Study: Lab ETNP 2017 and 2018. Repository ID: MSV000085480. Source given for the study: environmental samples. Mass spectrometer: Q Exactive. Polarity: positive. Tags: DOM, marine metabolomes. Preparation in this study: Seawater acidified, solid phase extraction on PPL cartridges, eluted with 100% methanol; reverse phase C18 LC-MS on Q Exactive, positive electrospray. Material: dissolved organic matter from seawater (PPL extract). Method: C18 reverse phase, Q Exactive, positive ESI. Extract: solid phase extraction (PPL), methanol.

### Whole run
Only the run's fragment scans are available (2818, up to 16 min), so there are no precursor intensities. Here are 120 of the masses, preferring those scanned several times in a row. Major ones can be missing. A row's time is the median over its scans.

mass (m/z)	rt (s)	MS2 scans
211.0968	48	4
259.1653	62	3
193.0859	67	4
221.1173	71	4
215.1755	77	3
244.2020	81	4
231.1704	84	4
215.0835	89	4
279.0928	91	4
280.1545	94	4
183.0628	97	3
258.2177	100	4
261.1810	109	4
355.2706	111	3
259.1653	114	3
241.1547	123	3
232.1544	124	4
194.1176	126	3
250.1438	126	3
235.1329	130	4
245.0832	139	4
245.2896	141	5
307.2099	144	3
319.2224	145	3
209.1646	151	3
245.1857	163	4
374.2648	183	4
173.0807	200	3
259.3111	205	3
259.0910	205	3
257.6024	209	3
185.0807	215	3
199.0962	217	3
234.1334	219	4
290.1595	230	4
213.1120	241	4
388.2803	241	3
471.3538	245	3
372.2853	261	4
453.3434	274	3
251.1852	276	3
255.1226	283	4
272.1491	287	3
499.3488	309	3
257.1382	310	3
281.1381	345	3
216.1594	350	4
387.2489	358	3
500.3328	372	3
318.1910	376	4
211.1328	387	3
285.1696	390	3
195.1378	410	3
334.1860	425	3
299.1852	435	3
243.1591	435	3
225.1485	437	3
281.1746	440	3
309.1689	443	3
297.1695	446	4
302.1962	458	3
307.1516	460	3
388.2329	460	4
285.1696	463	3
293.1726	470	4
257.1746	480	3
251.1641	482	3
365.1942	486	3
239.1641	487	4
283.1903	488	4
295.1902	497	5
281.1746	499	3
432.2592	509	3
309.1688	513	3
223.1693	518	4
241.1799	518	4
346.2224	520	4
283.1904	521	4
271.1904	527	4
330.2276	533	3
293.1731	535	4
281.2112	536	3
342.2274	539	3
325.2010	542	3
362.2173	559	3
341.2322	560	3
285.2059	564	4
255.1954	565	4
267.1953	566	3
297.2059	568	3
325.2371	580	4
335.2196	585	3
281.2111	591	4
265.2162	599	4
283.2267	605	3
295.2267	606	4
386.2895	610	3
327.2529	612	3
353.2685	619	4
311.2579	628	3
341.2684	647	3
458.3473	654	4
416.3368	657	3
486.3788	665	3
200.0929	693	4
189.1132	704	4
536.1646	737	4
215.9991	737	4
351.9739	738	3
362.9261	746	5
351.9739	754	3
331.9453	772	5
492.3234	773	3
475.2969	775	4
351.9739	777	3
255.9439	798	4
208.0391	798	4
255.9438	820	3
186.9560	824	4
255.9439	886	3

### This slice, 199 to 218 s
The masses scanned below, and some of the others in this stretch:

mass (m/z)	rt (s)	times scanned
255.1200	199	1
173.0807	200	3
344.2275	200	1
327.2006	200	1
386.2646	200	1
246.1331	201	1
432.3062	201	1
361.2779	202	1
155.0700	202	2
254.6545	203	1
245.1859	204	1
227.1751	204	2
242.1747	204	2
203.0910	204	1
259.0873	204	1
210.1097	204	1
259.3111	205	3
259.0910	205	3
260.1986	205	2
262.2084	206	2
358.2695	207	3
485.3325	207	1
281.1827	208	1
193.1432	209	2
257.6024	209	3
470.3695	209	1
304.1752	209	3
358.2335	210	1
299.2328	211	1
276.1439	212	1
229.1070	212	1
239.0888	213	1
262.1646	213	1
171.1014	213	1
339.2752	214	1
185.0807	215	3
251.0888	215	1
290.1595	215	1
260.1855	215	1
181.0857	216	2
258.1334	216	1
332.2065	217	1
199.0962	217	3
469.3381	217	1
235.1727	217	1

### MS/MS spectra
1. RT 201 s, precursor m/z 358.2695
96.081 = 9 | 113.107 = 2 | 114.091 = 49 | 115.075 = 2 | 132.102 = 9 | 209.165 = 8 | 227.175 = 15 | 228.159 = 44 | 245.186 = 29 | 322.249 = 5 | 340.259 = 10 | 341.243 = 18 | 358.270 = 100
Likely 6-[6-(6-aminohexanoylamino)hexanoylamino]hexanoic acid, NCCCCCC(=O)NCCCCCC(=O)NCCCCCC(=O)O (C18H35N3O4, [M+H]+).
Structure candidates for C18H35N3O4 [M+H]+, most likely first:
  6-[6-(6-aminohexanoylamino)hexanoylamino]hexanoic acid, NCCCCCC(=O)NCCCCCC(=O)NCCCCCC(=O)O: 0.71
  not listed: 0.29
Peak formulas, by exact mass:
  358.270 C18H36N3O4+ (precursor)
  341.243 C18H33N2O4+ loss of NH3
  340.259 C18H34N3O3+ loss of H2O
  322.249 C18H32N3O2+ loss of 2 H2O
  245.186 C12H25N2O3+ loss of C6H11NO
  228.159 C12H22NO3+ loss of C6H14N2O
  227.175 C12H23N2O2+ loss of C6H13NO2
  209.165 C12H21N2O+ loss of C6H15NO3
  132.102 C6H14NO2+
  114.091 C6H12NO+
  113.107 C6H13N2+
  96.081 C6H10N+

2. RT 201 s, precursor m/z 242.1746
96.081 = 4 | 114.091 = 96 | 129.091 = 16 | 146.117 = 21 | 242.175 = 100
Ion formula C13H24NO3+; adduct and structure open.
Structure candidates for C13H23NO3 [M+H]+, most likely first:
  methyl 6-(cyclopentanecarbonylamino)hexanoate, COC(=O)CCCCCNC(=O)C1CCCC1: 0.13
  not listed: 0.87
Peak formulas, by exact mass:
  242.175 C13H24NO3+ (precursor)
  146.117 C7H16NO2+ loss of C6H8O
  129.091 C7H13O2+ loss of C6H11NO
  114.091 C6H12NO+ loss of C7H12O2

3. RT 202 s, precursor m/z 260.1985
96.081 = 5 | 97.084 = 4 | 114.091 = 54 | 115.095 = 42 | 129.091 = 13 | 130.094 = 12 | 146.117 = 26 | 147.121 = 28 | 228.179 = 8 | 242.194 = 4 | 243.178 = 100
Small ions: 146.117 C7H16NO2+, 129.091 C7H13O2+, 114.091 C6H12NO+, 96.081 C6H10N+. Formula: undetermined. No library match.

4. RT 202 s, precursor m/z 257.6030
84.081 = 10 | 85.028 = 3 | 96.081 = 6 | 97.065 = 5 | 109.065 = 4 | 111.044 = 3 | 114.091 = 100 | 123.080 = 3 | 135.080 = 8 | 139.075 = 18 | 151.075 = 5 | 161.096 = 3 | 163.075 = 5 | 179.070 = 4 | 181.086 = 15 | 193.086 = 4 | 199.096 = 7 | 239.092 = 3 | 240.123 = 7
Formula: undetermined. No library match.

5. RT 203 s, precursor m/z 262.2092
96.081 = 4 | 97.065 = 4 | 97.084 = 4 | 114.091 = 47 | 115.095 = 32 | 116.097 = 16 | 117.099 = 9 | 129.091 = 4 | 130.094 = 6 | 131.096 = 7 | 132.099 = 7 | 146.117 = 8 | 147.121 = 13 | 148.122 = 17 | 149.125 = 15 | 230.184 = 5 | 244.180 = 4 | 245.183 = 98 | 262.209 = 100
Mass differences fit NH3 to 245.183. Formula: undetermined. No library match.

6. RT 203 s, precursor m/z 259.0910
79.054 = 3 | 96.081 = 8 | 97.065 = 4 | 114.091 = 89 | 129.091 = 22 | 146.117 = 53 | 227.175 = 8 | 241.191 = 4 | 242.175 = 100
Small ions: 129.091 C7H13O2+, 114.091 C6H12NO+, 96.081 C6H10N+. Formula: undetermined. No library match.

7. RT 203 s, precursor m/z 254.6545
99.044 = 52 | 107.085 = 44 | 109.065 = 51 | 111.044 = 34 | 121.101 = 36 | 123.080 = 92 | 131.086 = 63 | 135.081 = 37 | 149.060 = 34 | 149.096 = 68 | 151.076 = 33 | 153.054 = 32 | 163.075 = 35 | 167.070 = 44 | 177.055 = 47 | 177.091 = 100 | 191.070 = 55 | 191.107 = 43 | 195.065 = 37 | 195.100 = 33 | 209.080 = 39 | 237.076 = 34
Formula: undetermined. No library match.

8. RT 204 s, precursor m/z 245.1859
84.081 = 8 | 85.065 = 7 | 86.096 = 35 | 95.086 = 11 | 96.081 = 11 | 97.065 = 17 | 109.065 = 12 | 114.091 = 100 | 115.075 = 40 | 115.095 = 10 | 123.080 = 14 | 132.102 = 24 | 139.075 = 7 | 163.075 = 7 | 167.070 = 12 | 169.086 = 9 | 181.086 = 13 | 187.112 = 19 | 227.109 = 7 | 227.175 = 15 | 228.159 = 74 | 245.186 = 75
Ion formula C12H25N2O3+; adduct and structure open.
Peak formulas, by exact mass:
  245.186 C12H25N2O3+ (precursor)
  228.159 C12H22NO3+ loss of NH3
  227.175 C12H23N2O2+ loss of H2O
  132.102 C6H14NO2+ loss of C6H11NO
  115.075 C6H11O2+ loss of C6H14N2O
  114.091 C6H12NO+ loss of C6H13NO2
  109.065 C7H9O+
  97.065 C6H9O+ loss of C6H16N2O2
  96.081 C6H10N+ loss of C6H15NO3
  95.086 C7H11+ loss of C5H14N2O3
  86.096 C5H12N+ loss of C7H13NO3
  85.065 C5H9O+ loss of C7H16N2O2
  84.081 C5H10N+ loss of C7H15NO3

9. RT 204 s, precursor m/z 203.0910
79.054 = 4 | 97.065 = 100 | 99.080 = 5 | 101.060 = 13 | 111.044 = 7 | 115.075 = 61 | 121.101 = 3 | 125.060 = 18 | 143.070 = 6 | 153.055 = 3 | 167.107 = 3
Ion formula C9H15O5+; adduct and structure open.
Peak formulas, by exact mass:
  143.070 C7H11O3+ loss of C2H4O2
  125.060 C7H9O2+ loss of C2H6O3
  115.075 C6H11O2+ loss of C3H4O3
  111.044 C6H7O2+ loss of C3H8O3
  101.060 C5H9O2+ loss of C4H6O3
  99.080 C6H11O+ loss of C3H4O4
  97.065 C6H9O+ loss of C3H6O4

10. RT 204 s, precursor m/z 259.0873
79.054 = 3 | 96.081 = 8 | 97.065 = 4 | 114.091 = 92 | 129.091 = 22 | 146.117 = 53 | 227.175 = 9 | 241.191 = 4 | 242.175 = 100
Small ions: 114.091 C6H12NO+, 96.081 C6H10N+. Formula: undetermined. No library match.

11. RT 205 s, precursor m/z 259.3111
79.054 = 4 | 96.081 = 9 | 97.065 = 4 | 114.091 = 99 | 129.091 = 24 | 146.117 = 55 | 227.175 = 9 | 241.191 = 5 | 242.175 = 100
Formula: undetermined. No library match.

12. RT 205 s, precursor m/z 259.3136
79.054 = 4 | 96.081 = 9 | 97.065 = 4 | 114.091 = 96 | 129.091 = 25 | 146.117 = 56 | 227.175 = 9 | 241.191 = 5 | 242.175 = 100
Formula: undetermined. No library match.

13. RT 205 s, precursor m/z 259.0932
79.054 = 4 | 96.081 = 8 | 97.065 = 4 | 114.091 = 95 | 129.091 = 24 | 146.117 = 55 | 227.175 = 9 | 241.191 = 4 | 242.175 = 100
Small ions: 129.091 C7H13O2+, 114.091 C6H12NO+, 96.081 C6H10N+. Formula: undetermined. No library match.

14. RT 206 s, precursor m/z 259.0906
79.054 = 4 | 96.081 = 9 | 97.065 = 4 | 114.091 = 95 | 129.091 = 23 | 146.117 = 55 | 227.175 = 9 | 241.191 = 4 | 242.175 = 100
Small ions: 129.091 C7H13O2+, 114.091 C6H12NO+, 96.081 C6H10N+. Formula: undetermined. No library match.

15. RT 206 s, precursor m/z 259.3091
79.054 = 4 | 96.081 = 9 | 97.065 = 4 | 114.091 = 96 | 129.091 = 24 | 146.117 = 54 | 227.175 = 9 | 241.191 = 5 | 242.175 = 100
Formula: undetermined. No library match.

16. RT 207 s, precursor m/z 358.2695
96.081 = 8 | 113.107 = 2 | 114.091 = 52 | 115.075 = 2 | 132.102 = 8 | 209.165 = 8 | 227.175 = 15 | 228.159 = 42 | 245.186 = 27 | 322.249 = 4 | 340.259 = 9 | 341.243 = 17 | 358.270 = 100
Likely 6-[6-(6-aminohexanoylamino)hexanoylamino]hexanoic acid, NCCCCCC(=O)NCCCCCC(=O)NCCCCCC(=O)O (C18H35N3O4, [M+H]+).
Structure candidates for C18H35N3O4 [M+H]+, most likely first:
  6-[6-(6-aminohexanoylamino)hexanoylamino]hexanoic acid, NCCCCCC(=O)NCCCCCC(=O)NCCCCCC(=O)O: 0.71
  not listed: 0.29
Peak formulas, by exact mass:
  358.270 C18H36N3O4+ (precursor)
  341.243 C18H33N2O4+ loss of NH3
  340.259 C18H34N3O3+ loss of H2O
  322.249 C18H32N3O2+ loss of 2 H2O
  245.186 C12H25N2O3+ loss of C6H11NO
  228.159 C12H22NO3+ loss of C6H14N2O
  227.175 C12H23N2O2+ loss of C6H13NO2
  209.165 C12H21N2O+ loss of C6H15NO3
  132.102 C6H14NO2+
  114.091 C6H12NO+
  113.107 C6H13N2+
  96.081 C6H10N+

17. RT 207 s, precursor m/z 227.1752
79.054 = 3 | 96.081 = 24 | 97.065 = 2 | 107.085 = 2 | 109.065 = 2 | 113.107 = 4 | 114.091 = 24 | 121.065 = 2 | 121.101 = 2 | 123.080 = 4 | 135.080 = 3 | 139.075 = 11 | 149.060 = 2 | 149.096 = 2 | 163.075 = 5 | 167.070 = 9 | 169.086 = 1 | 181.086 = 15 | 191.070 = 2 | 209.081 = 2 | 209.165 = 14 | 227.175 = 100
Best ion formula, uncertain: C12H23N2O2+. Possibly formed in the source.
Peak formulas, by exact mass:
  227.175 C12H23N2O2+ (precursor)
  209.165 C12H21N2O+ loss of H2O
  149.096 C10H13O+
  139.075 C8H11O2+ loss of C4H12N2
  135.080 C9H11O+
  121.065 C8H9O+
  114.091 C6H12NO+ loss of C6H11NO
  113.107 C6H13N2+ loss of C6H10O2
  109.065 C7H9O+ loss of C5H14N2O
  107.085 C8H11+ loss of C4H12N2O2
  97.065 C6H9O+ loss of C6H14N2O
  96.081 C6H10N+ loss of C6H13NO2
  79.054 C6H7+ loss of C6H16N2O2

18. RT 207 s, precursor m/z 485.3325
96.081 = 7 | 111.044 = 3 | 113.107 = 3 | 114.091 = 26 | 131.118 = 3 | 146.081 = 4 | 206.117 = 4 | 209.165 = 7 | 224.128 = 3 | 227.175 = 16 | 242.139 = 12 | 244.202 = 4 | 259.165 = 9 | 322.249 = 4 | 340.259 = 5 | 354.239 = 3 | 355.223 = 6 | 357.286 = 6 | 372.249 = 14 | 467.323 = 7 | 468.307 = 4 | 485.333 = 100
C24H45N4O6+; most likely C24H44N4O6 as [M+H]+. No structure assigned.
Peak formulas, by exact mass:
  485.333 C24H45N4O6+ (precursor)
  468.307 C24H42N3O6+ loss of NH3
  467.323 C24H43N4O5+ loss of H2O
  372.249 C18H34N3O5+ loss of C6H11NO
  357.286 C18H37N4O3+ loss of C6H8O3
  355.223 C18H31N2O5+ loss of C6H14N2O
  354.239 C18H32N3O4+ loss of C6H13NO2
  340.259 C18H34N3O3+ loss of C6H11NO3
  322.249 C18H32N3O2+ loss of C6H13NO4
  259.165 C12H23N2O4+
  244.202 C12H26N3O2+
  242.139 C12H20NO4+
  227.175 C12H23N2O2+
  224.128 C12H18NO3+
  209.165 C12H21N2O+
  206.117 C12H16NO2+
  146.081 C6H12NO3+
  131.118 C6H15N2O+
  114.091 C6H12NO+
  113.107 C6H13N2+
  111.044 C6H7O2+
  96.081 C6H10N+

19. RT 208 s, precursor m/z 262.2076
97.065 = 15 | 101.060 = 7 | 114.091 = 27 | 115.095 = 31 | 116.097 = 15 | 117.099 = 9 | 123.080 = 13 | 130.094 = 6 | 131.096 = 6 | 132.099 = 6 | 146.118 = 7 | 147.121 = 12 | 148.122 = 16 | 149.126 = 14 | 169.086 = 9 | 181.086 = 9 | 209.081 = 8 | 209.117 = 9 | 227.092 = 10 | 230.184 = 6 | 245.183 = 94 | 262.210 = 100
Formula: undetermined. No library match.

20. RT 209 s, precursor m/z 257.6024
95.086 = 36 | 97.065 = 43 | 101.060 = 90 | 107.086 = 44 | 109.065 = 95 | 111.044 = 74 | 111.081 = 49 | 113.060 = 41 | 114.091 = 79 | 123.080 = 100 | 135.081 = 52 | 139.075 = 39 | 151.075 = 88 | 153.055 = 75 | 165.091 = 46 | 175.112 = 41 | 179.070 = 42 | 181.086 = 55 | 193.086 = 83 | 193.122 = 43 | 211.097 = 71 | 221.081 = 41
Formula: undetermined. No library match.

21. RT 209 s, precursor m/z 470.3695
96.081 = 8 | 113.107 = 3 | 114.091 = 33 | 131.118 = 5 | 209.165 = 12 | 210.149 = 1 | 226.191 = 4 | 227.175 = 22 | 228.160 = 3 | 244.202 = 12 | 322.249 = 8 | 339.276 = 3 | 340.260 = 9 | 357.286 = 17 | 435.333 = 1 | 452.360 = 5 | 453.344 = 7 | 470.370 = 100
Ion formula C24H48N5O4+; adduct and structure open.
Peak formulas, by exact mass:
  470.370 C24H48N5O4+ (precursor)
  453.344 C24H45N4O4+ loss of NH3
  452.360 C24H46N5O3+ loss of H2O
  435.333 C24H43N4O3+ loss of H2O + NH3
  357.286 C18H37N4O3+ loss of C6H11NO
  340.260 C18H34N3O3+ loss of C6H14N2O
  339.276 C18H35N4O2+ loss of C6H13NO2
  322.249 C18H32N3O2+ loss of C6H16N2O2
  244.202 C12H26N3O2+
  228.160 C12H22NO3+
  227.175 C12H23N2O2+
  226.191 C12H24N3O+
  209.165 C12H21N2O+
  131.118 C6H15N2O+
  114.091 C6H12NO+
  113.107 C6H13N2+
  96.081 C6H10N+

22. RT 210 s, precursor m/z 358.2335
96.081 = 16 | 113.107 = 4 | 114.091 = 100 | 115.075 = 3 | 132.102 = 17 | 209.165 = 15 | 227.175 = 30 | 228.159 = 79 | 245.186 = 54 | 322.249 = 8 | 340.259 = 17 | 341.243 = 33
C17H32N3O5+; most likely C17H31N3O5 as [M+H]+. No structure assigned.
Structure candidates for C17H31N3O5 [M+H]+, most likely first:
  NC(=O)CCCCCNC(=O)CCCCCNC(=O)CCCC(=O)O (in silico): 0.16
  not listed: 0.84
Peak formulas, by exact mass:
  245.186 C12H25N2O3+ loss of C5H7NO2
  228.159 C12H22NO3+ loss of C5H10N2O2
  227.175 C12H23N2O2+ loss of C5H9NO3
  209.165 C12H21N2O+ loss of C5H11NO4
  132.102 C6H14NO2+
  114.091 C6H12NO+
  96.081 C6H10N+

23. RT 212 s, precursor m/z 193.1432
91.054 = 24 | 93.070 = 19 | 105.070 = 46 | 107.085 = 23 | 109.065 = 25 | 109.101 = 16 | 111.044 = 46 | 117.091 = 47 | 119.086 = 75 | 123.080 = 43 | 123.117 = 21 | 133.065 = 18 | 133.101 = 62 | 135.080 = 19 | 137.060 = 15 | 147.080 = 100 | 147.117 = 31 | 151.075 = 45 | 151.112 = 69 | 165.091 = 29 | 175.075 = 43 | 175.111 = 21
C9H21O4+; most likely C9H20O4 as [M+H]+. No structure assigned.

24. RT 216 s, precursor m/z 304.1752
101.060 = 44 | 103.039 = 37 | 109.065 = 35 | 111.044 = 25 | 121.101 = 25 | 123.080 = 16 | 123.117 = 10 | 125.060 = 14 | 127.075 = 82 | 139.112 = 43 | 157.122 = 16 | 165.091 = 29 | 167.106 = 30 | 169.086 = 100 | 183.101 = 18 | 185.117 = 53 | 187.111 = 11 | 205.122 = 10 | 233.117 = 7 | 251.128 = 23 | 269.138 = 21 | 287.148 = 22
C14H26NO6+; most likely C14H22O6 as [M+NH4]+. No structure assigned.
Peak formulas, by exact mass:
  287.148 C14H23O6+ loss of NH3
  269.138 C14H21O5+ loss of H2O + NH3
  251.128 C14H19O4+ loss of 2 H2O + NH3
  233.117 C14H17O3+
  205.122 C13H17O2+
  187.111 C13H15O+
  185.117 C10H17O3+ loss of C4H9NO3
  183.101 C10H15O3+ loss of C4H11NO3
  169.086 C9H13O3+ loss of C5H13NO3
  167.106 C10H15O2+ loss of C4H11NO4
  165.091 C10H13O2+
  157.122 C9H17O2+ loss of C5H9NO4
  139.112 C9H15O+ loss of C5H11NO5
  127.075 C7H11O2+ loss of C7H15NO4
  125.060 C7H9O2+ loss of C7H17NO4
  123.117 C9H15+ loss of C5H11NO6
  111.044 C6H7O2+ loss of C8H19NO4
  109.065 C7H9O+ loss of C7H17NO5
  103.039 C4H7O3+
  101.060 C5H9O2+

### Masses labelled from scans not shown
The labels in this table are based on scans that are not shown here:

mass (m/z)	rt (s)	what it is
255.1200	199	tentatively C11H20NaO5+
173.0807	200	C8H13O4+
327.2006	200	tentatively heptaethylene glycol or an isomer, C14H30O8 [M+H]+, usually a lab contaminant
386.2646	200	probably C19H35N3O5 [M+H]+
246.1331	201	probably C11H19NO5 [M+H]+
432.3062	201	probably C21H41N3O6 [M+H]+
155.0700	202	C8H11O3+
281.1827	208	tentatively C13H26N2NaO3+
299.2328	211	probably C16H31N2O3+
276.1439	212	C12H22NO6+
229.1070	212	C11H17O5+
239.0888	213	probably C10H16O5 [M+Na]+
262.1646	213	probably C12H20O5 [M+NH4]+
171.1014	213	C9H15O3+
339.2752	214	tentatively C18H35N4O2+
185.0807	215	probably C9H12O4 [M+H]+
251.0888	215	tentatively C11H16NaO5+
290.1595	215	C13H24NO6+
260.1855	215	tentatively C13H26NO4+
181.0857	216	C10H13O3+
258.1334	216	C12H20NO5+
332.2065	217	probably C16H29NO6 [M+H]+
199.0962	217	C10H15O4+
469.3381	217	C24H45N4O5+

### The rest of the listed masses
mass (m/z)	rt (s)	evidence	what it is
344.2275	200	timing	probably [M+NH4]+ of the molecule that gives 327.2006 (tentatively heptaethylene glycol or an isomer), usually a lab contaminant
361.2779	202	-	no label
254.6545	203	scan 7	no label
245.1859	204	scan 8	C12H25N2O3+
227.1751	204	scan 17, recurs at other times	tentatively C12H23N2O2+ (perhaps background, or a peak's tail)
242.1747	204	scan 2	C13H24NO3+
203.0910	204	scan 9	C9H15O5+
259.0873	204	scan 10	no label
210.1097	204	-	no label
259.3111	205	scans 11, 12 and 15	no label
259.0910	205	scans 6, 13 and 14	no label
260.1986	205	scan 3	no label
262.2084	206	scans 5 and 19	no label
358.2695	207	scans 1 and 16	likely 6-[6-(6-aminohexanoylamino)hexanoylamino]hexanoic acid, C18H35N3O4 [M+H]+, usually a lab contaminant
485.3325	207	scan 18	probably C24H44N4O6 [M+H]+
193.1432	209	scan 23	probably C9H20O4 [M+H]+
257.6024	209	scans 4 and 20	no label
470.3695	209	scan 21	C24H48N5O4+
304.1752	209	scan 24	probably C14H22O6 [M+NH4]+
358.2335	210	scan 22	probably C17H31N3O5 [M+H]+
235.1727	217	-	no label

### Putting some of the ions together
- At 200 s, 2 masses probably come from one molecule, tentatively heptaethylene glycol or an isomer (C14H30O8), usually a lab contaminant: 327.2006 [M+H]+ and 344.2275 [M+NH4]+.